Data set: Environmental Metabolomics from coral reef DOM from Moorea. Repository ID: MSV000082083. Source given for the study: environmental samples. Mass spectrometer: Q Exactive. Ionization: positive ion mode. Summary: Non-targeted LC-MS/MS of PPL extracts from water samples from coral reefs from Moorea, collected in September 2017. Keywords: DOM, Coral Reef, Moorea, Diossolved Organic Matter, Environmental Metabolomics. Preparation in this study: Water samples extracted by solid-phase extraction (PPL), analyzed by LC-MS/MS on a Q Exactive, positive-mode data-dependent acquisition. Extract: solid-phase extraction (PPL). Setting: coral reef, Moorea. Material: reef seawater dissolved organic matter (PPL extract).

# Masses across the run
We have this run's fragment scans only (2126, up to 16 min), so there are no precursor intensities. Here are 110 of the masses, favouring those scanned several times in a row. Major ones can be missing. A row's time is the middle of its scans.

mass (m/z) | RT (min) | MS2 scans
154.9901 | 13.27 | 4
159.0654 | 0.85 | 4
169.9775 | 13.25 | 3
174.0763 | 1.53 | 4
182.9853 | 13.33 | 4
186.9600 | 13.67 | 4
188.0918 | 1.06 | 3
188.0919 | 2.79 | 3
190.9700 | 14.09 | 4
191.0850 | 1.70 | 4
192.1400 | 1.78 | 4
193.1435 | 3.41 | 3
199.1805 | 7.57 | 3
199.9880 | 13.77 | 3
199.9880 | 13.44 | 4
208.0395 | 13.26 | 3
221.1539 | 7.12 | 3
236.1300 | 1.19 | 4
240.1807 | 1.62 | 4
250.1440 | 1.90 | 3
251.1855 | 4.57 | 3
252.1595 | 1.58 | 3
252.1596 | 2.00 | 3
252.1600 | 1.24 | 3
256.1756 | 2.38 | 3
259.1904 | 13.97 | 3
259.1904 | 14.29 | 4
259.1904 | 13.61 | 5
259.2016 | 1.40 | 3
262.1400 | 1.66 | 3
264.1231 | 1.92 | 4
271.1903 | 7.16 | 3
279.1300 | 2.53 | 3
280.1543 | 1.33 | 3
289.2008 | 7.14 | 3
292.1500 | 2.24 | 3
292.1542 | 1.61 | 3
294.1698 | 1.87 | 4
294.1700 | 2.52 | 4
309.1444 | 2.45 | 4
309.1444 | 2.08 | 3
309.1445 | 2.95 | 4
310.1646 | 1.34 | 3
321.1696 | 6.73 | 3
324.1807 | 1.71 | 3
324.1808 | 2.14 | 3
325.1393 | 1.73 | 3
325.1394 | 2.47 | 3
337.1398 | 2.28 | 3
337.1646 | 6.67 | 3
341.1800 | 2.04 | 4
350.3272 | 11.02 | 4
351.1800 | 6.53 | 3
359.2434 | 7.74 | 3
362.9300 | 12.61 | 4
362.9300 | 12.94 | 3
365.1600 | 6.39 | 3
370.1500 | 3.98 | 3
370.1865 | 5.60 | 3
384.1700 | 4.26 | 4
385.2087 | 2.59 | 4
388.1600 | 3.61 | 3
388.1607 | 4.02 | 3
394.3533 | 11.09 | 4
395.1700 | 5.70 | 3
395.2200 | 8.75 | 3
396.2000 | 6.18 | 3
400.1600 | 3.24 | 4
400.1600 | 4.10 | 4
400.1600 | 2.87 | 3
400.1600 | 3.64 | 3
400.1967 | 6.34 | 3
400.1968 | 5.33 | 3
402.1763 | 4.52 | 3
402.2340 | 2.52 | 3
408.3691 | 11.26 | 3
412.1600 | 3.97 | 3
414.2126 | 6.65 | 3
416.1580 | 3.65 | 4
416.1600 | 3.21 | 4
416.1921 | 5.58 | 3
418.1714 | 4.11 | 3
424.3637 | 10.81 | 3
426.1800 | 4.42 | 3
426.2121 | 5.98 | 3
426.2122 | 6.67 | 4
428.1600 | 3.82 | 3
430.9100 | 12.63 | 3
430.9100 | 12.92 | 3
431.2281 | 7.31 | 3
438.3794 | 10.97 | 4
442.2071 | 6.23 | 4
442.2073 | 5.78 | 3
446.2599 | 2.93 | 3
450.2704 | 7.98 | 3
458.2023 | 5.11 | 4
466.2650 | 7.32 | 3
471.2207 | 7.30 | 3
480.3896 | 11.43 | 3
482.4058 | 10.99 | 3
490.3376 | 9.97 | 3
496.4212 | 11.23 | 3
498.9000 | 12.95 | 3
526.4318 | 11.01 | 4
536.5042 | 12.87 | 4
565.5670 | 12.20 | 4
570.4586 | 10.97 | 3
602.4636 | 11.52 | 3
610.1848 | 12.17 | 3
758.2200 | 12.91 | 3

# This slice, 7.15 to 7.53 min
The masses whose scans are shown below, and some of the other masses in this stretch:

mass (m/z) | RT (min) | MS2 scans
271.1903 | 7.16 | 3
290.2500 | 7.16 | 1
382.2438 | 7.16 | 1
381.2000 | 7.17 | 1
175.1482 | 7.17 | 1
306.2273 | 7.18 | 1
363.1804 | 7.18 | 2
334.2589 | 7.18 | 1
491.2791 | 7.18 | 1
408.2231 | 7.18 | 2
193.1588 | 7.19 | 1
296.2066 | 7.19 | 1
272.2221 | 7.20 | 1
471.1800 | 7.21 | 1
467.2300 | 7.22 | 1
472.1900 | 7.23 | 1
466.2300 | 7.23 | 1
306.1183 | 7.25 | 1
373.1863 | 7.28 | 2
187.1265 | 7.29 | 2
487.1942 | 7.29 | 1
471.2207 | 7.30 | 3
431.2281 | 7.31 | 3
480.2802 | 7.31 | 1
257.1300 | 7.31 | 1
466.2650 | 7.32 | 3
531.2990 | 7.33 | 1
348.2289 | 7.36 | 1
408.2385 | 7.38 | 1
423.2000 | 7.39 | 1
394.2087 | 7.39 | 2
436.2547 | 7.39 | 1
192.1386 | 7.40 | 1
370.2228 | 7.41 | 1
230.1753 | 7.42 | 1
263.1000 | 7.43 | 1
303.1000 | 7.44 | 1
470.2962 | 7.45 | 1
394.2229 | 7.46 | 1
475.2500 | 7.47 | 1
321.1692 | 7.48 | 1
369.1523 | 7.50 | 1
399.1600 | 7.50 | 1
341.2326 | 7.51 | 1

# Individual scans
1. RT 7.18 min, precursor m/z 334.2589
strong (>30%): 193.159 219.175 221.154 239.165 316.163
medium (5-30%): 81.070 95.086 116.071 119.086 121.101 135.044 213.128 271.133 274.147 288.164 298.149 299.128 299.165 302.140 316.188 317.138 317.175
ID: The ion is C17H36NO5+. A better scan would help confirm this.
Peak assignments:
  239.165: C14H23O3+
  221.154: C14H21O2+
  219.175: C15H23O+
  135.044: C8H7O2+
  121.101: C9H13+
  119.086: C9H11+
  95.086: C7H11+
  81.070: C6H9+

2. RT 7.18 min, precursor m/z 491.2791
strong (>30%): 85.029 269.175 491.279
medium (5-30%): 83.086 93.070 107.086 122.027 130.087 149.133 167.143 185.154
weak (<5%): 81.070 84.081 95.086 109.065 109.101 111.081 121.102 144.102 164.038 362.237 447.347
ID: Best ion formula, uncertain: C23H43N2O7S+.
Peak assignments:
  491.279: C23H43N2O7S+ precursor
  362.237: C18H36NO4S+
  269.175: C15H25O4+
  185.154: C11H21O2+
  167.143: C11H19O+
  164.038: C5H10NO3S+
  149.133: C11H17+
  144.102: C7H14NO2+
  130.087: C6H12NO2+
  122.027: C3H8NO2S+
  121.102: C9H13+
  111.081: C7H11O+
  109.101: C8H13+
  109.065: C7H9O+
  107.086: C8H11+
  95.086: C7H11+
  93.070: C7H9+
  85.029: C4H5O2+
  84.081: C5H10N+
  83.086: C6H11+
  81.070: C6H9+

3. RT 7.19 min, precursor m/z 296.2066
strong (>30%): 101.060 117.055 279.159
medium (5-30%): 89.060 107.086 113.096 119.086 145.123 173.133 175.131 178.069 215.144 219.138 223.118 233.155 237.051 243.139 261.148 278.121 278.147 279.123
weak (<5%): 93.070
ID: Ion C13H30NO6+, likely [M+NH4]+ of C13H26O6; structure open. Class: Carboxylic acids and derivatives.
Possible structures for C13H26O6 [M+NH4]+ (probability):
  0.44 methyl 2-[2-[2-(2-butoxyethoxy)ethoxy]ethoxy]acetate, CCCCOCCOCCOCCOCC(=O)OC
  0.03 3-[2-[2-(2-butoxyethoxy)ethoxy]ethoxy]propanoic acid, CCCCOCCOCCOCCOCCC(=O)O
  0.53 none of these
Peak assignments:
  223.118: C9H19O6+ (C4H11N lost)
  145.123: C8H17O2+
  119.086: C9H11+
  117.055: C5H9O3+
  113.096: C7H13O+
  107.086: C8H11+
  101.060: C5H9O2+
  93.070: C7H9+
  89.060: C4H9O2+

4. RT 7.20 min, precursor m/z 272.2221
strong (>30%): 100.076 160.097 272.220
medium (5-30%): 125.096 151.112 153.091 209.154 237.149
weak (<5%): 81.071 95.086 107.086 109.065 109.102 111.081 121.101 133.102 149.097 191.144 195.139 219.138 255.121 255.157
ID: Formula candidates: C15H30NO3+, score 0.76. Top candidate: [M+H]+ of C15H29NO3. Under C15H30NO3+: assigned product ions: 209.154 C13H21O2+, 160.097 C7H14NO3+, 125.096 C8H13O+, 100.076 C5H10NO+.

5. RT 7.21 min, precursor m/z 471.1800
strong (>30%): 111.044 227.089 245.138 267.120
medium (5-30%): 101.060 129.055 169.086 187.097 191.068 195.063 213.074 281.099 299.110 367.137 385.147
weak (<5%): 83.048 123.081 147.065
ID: Low-mass fragments fit 129.055 C6H9O3+, 111.044 C6H7O2+, 101.060 C5H9O2+. Formula candidates: C24H32NaO6S+, score 0.10.

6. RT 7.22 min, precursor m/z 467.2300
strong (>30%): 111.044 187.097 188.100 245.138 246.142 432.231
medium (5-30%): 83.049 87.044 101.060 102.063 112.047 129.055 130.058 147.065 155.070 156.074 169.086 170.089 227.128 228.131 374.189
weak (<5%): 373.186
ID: Best ion formula, uncertain: C20H36NO11+. What was isolated is the M+1 isotope of that ion.

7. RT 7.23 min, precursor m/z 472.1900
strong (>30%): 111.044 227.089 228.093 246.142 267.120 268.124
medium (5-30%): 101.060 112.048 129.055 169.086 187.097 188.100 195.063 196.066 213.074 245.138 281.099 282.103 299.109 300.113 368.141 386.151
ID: Low-mass fragments fit 169.086 C9H13O3+, 129.055 C6H9O3+, 111.044 C6H7O2+, 101.060 C5H9O2+.

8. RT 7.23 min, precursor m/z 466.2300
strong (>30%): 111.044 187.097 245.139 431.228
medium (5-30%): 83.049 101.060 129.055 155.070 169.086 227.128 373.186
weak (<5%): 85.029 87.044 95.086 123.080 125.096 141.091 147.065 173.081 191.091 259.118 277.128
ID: Best ion formula, uncertain: C20H36NO11+.
Possible structures for C20H32O11 [M+NH4]+ (probability):
  0.36 CC(O)CC(=O)OC(C)CC(=O)OC(C)CC(=O)OC(C)CC(=O)OC(C)CC(=O)O
  0.64 none of these
Peak assignments:
  373.186: C18H29O8+ (C2H7NO3 lost)
  245.139: C12H21O5+
  227.128: C12H19O4+
  187.097: C9H15O4+
  169.086: C9H13O3+
  155.070: C8H11O3+
  129.055: C6H9O3+
  111.044: C6H7O2+
  101.060: C5H9O2+
  87.044: C4H7O2+
  83.049: C5H7O+

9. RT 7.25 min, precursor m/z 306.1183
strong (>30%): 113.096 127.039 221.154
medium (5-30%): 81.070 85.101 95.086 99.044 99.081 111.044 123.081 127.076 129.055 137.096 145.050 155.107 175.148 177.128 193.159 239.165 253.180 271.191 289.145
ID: Low-mass fragments fit 145.050 C6H9O4+, 129.055 C6H9O3+, 127.076 C7H11O2+, 127.039 C6H7O3+, 113.096 C7H13O+, 111.044 C6H7O2+, 99.081 C6H11O+, 99.044 C5H7O2+, 95.086 C7H11+, 85.101 C6H13+, 81.070 C6H9+.

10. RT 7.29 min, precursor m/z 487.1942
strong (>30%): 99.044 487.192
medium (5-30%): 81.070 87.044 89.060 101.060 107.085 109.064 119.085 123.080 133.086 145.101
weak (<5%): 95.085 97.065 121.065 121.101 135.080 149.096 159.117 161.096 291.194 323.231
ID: Best ion formula, uncertain: C21H36KO10+. This ion alone may not settle the call.
Peak assignments:
  487.192: C21H36KO10+ precursor
  161.096: C11H13O+
  159.117: C12H15+
  149.096: C10H13O+
  145.101: C11H13+
  135.080: C9H11O+
  133.086: C6H13O3+
  123.080: C8H11O+
  121.101: C9H13+
  121.065: C8H9O+
  119.085: C9H11+
  109.064: C7H9O+
  107.085: C8H11+
  101.060: C5H9O2+
  99.044: C5H7O2+
  97.065: C6H9O+
  95.085: C7H11+
  89.060: C4H9O2+
  87.044: C4H7O2+
  81.070: C6H9+

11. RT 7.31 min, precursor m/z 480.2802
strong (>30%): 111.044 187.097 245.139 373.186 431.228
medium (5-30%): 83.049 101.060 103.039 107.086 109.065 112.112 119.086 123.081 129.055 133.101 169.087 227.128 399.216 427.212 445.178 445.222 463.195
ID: Ion C22H42NO10+, likely [M+NH4]+ of C22H38O10; structure open.
Peak assignments:
  431.228: C21H35O9+
  245.139: C12H21O5+
  227.128: C12H19O4+
  187.097: C9H15O4+
  169.087: C9H13O3+
  133.101: C10H13+
  129.055: C6H9O3+
  123.081: C8H11O+
  119.086: C9H11+
  111.044: C6H7O2+
  109.065: C7H9O+
  107.086: C8H11+
  103.039: C4H7O3+
  101.060: C5H9O2+
  83.049: C5H7O+

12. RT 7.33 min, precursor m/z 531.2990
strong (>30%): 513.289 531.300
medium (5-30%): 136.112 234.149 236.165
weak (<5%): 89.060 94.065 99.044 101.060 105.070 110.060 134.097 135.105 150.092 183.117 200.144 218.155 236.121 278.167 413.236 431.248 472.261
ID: Neutral losses: H2O to 513.289. Low-mass fragments fit 150.092 C9H12NO+, 136.112 C9H14N+, 134.097 C9H12N+, 110.060 C6H8NO+, 105.070 C8H9+, 101.060 C5H9O2+, 99.044 C5H7O2+, 94.065 C6H8N+, 89.060 C4H9O2+. Formula candidates: C30H44ClN2O4+, score 0.21.

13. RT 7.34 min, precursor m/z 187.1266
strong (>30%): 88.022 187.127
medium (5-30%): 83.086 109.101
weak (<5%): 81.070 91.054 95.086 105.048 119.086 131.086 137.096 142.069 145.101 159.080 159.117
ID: Likely 3-cyclohexyl-1,1-dimethylthiourea, CN(C)C(=S)NC1CCCCC1 (C9H18N2S, [M+H]+).
Possible structures for C9H18N2S [M+H]+ (probability):
  0.74 3-cyclohexyl-1,1-dimethylthiourea, CN(C)C(=S)NC1CCCCC1
  0.26 none of these
Peak assignments:
  187.127: C9H19N2S+ precursor
  142.069: C7H12NS+ (C2H7N lost)
  109.101: C8H13+ (CH6N2S lost)
  88.022: C3H6NS+ (C6H13N lost)
  83.086: C6H11+ (piece *C1CCCCC1)

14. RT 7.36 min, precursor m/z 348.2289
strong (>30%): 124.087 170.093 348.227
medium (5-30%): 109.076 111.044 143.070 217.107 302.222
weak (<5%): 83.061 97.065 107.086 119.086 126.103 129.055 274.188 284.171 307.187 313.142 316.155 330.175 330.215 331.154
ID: Ion C19H30N3O3+, likely [M+H]+ of C19H29N3O3; structure open.
Peak assignments:
  348.227: C19H30N3O3+ precursor
  302.222: C18H28N3O+ (CH2O2 lost)
  170.093: C7H12N3O2+
  143.070: C7H11O3+
  124.087: C6H10N3+
  111.044: C6H7O2+
  109.076: C6H9N2+

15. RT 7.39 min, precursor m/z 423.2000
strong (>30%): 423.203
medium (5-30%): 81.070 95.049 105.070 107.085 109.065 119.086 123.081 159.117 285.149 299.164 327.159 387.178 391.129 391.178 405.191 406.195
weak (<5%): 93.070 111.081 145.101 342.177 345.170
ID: Ion C22H31O8+, likely [M+H]+ of C22H30O8; structure open. A better scan would help confirm this.
Peak assignments:
  423.203: C22H31O8+ precursor
  405.191: C22H29O7+ (H2O lost)
  345.170: C20H25O5+ (C2H6O3 lost)
  327.159: C20H23O4+
  299.164: C19H23O3+
  285.149: C18H21O3+
  159.117: C12H15+
  145.101: C11H13+
  123.081: C8H11O+
  119.086: C9H11+
  111.081: C7H11O+
  109.065: C7H9O+
  107.085: C8H11+
  105.070: C8H9+
  95.049: C6H7O+
  93.070: C7H9+
  81.070: C6H9+

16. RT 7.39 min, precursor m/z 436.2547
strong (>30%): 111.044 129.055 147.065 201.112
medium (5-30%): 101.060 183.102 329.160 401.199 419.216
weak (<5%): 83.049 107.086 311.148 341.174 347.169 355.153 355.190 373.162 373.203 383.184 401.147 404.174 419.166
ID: Likely (AA-BD)2 linear, O=C(O)CCCCC(=O)OCCCCOC(=O)CCCCC(=O)OCCCCO (C20H34O9, [M+NH4]+). Class: Hydroxy acids and derivatives.
Possible structures for C20H34O9 [M+NH4]+ (probability):
  0.80 (AA-BD)2 linear, O=C(O)CCCCC(=O)OCCCCOC(=O)CCCCC(=O)OCCCCO
  0.20 none of these
Peak assignments:
  201.112: C10H17O4+
  183.102: C10H15O3+
  147.065: C6H11O4+ (piece *OC(=O)CCCCC(=O)O)
  129.055: C6H9O3+
  111.044: C6H7O2+
  101.060: C5H9O2+ (piece *CCCCC(=O)O)
  83.049: C5H7O+

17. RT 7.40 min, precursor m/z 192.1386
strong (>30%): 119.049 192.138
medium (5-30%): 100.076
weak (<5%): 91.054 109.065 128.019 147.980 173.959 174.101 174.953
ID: Tentatively DEET, CCN(CC)C(=O)c1cccc(C)c1 (C12H17NO, [M+H]+).
Possible structures for C12H17NO [M+H]+ (probability):
  0.52 DEET, CCN(CC)C(=O)c1cccc(C)c1
  0.48 none of these
Peak assignments:
  192.138: C12H18NO+ precursor
  119.049: C8H7O+ (C4H11N lost)
  100.076: C5H10NO+ (C7H8 lost)

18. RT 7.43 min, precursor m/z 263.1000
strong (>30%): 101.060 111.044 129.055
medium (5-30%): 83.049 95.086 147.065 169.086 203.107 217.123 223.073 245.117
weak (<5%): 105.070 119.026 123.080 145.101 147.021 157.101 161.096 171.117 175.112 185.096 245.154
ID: Low-mass fragments fit 169.086 C9H13O3+, 147.065 C6H11O4+, 129.055 C6H9O3+, 111.044 C6H7O2+, 101.060 C5H9O2+, 95.086 C7H11+, 83.049 C5H7O+.

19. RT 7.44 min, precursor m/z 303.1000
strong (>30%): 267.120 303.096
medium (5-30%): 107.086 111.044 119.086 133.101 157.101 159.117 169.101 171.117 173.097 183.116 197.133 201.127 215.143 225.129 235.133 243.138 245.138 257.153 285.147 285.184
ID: Low-mass fragments fit 169.101 C13H13+, 159.117 C12H15+, 157.101 C12H13+, 133.101 C10H13+, 119.086 C9H11+, 111.044 C6H7O2+, 107.086 C8H11+.

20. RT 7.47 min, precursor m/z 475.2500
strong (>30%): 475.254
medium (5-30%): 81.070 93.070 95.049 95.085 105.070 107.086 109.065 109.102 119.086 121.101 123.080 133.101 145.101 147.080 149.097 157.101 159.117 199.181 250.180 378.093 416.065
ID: Ion C21H40NaO10+, likely [M+Na]+ of C21H40O10; structure open. This ion alone may not settle the call.
Peak assignments:
  475.254: C21H40NaO10+ precursor
  159.117: C12H15+
  157.101: C12H13+
  149.097: C10H13O+
  147.080: C10H11O+
  145.101: C11H13+
  133.101: C10H13+
  123.080: C8H11O+
  121.101: C9H13+
  119.086: C9H11+
  109.102: C8H13+
  109.065: C7H9O+
  107.086: C8H11+
  105.070: C8H9+
  95.085: C7H11+
  95.049: C6H7O+
  93.070: C7H9+
  81.070: C6H9+

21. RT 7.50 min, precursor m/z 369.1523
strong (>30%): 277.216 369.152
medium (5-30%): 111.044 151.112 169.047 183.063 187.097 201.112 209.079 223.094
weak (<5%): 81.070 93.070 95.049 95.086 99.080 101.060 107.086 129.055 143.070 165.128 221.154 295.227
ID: Ion C16H26NaO8+, likely [M+Na]+ of C16H26O8; structure open. Class: Carboxylic acids and derivatives.
Peak assignments:
  369.152: C16H26NaO8+ precursor
  223.094: C10H16NaO4+
  221.154: C14H21O2+
  209.079: C9H14NaO4+
  201.112: C10H17O4+
  187.097: C9H15O4+
  183.063: C7H12NaO4+
  169.047: C6H10NaO4+
  165.128: C11H17O+
  151.112: C10H15O+
  143.070: C7H11O3+
  129.055: C6H9O3+
  111.044: C6H7O2+
  107.086: C8H11+
  101.060: C5H9O2+
  99.080: C6H11O+
  95.086: C7H11+
  95.049: C6H7O+
  93.070: C7H9+
  81.070: C6H9+

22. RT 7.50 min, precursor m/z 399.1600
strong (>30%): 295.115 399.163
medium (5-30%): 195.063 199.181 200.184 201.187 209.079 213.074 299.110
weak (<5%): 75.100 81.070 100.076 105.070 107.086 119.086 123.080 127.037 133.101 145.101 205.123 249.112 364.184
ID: Best ion formula, uncertain: C17H28NaO9+.
Peak assignments:
  399.163: C17H28NaO9+ precursor
  299.110: C12H20NaO7+
  295.115: C13H20NaO6+
  249.112: C14H17O4+
  213.074: C8H14NaO5+
  209.079: C9H14NaO4+
  205.123: C13H17O2+
  195.063: C8H12NaO4+
  127.037: C4H8NaO3+

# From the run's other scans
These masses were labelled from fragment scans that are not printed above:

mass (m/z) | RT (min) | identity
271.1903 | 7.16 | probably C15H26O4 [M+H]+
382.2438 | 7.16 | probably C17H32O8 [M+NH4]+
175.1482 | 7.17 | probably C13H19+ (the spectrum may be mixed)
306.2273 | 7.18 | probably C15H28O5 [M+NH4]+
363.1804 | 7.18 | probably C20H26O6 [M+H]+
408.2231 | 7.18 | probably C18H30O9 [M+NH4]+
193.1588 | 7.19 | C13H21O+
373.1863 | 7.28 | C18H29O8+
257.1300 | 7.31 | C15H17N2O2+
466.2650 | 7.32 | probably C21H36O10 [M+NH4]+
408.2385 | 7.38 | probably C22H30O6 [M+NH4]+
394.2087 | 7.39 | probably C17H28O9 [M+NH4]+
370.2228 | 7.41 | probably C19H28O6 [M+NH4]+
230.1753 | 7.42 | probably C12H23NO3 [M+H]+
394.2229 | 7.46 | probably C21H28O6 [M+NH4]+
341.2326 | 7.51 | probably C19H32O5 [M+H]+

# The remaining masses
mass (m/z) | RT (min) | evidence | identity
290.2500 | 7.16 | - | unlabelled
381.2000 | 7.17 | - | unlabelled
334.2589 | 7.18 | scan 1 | probably C17H36NO5+
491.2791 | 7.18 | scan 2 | tentatively C23H43N2O7S+
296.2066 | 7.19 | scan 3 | probably C13H26O6 [M+NH4]+
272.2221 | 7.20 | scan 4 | unlabelled
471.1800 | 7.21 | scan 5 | unlabelled
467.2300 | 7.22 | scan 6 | perhaps an isotope peak of C20H36NO11+
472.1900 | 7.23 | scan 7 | unlabelled
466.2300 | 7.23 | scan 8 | tentatively C20H36NO11+
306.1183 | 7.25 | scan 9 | unlabelled
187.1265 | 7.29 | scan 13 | likely 3-cyclohexyl-1,1-dimethylthiourea, C9H18N2S [M+H]+
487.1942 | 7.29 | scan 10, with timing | probably [M+K]+ of the molecule that gives 466.2650 (C21H36O10)
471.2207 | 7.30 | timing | probably [M+Na]+ of the molecule that gives 466.2650 (C21H36O10)
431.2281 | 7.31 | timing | probably [M+H-H2O]+ of the molecule that gives 466.2650 (C21H36O10)
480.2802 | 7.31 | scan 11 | probably C22H38O10 [M+NH4]+
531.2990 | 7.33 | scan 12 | unlabelled
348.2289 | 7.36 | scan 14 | probably C19H29N3O3 [M+H]+
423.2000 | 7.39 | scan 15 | probably C22H30O8 [M+H]+
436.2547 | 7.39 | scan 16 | likely (AA-BD)2 linear, C20H34O9 [M+NH4]+, usually a lab contaminant
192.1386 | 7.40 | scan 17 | tentatively DEET, C12H17NO [M+H]+
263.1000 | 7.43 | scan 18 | unlabelled
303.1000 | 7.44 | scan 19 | unlabelled
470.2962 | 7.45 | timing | probably [M+NH4]+ of the molecule that gives 475.2500 (C21H40O10)
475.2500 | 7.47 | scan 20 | probably C21H40O10 [M+Na]+
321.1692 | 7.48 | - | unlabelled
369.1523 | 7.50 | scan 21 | probably C16H26O8 [M+Na]+
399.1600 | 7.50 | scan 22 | tentatively C17H28NaO9+

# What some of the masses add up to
- At 7.32 min, 4 masses probably come from one molecule, C21H36O10: 466.2650 [M+NH4]+, 471.2207 [M+Na]+, 487.1942 [M+K]+ and 431.2281 [M+H-H2O]+.
- At 7.47 min, 2 masses probably come from one molecule, C21H40O10: 475.2500 [M+Na]+ and 470.2962 [M+NH4]+.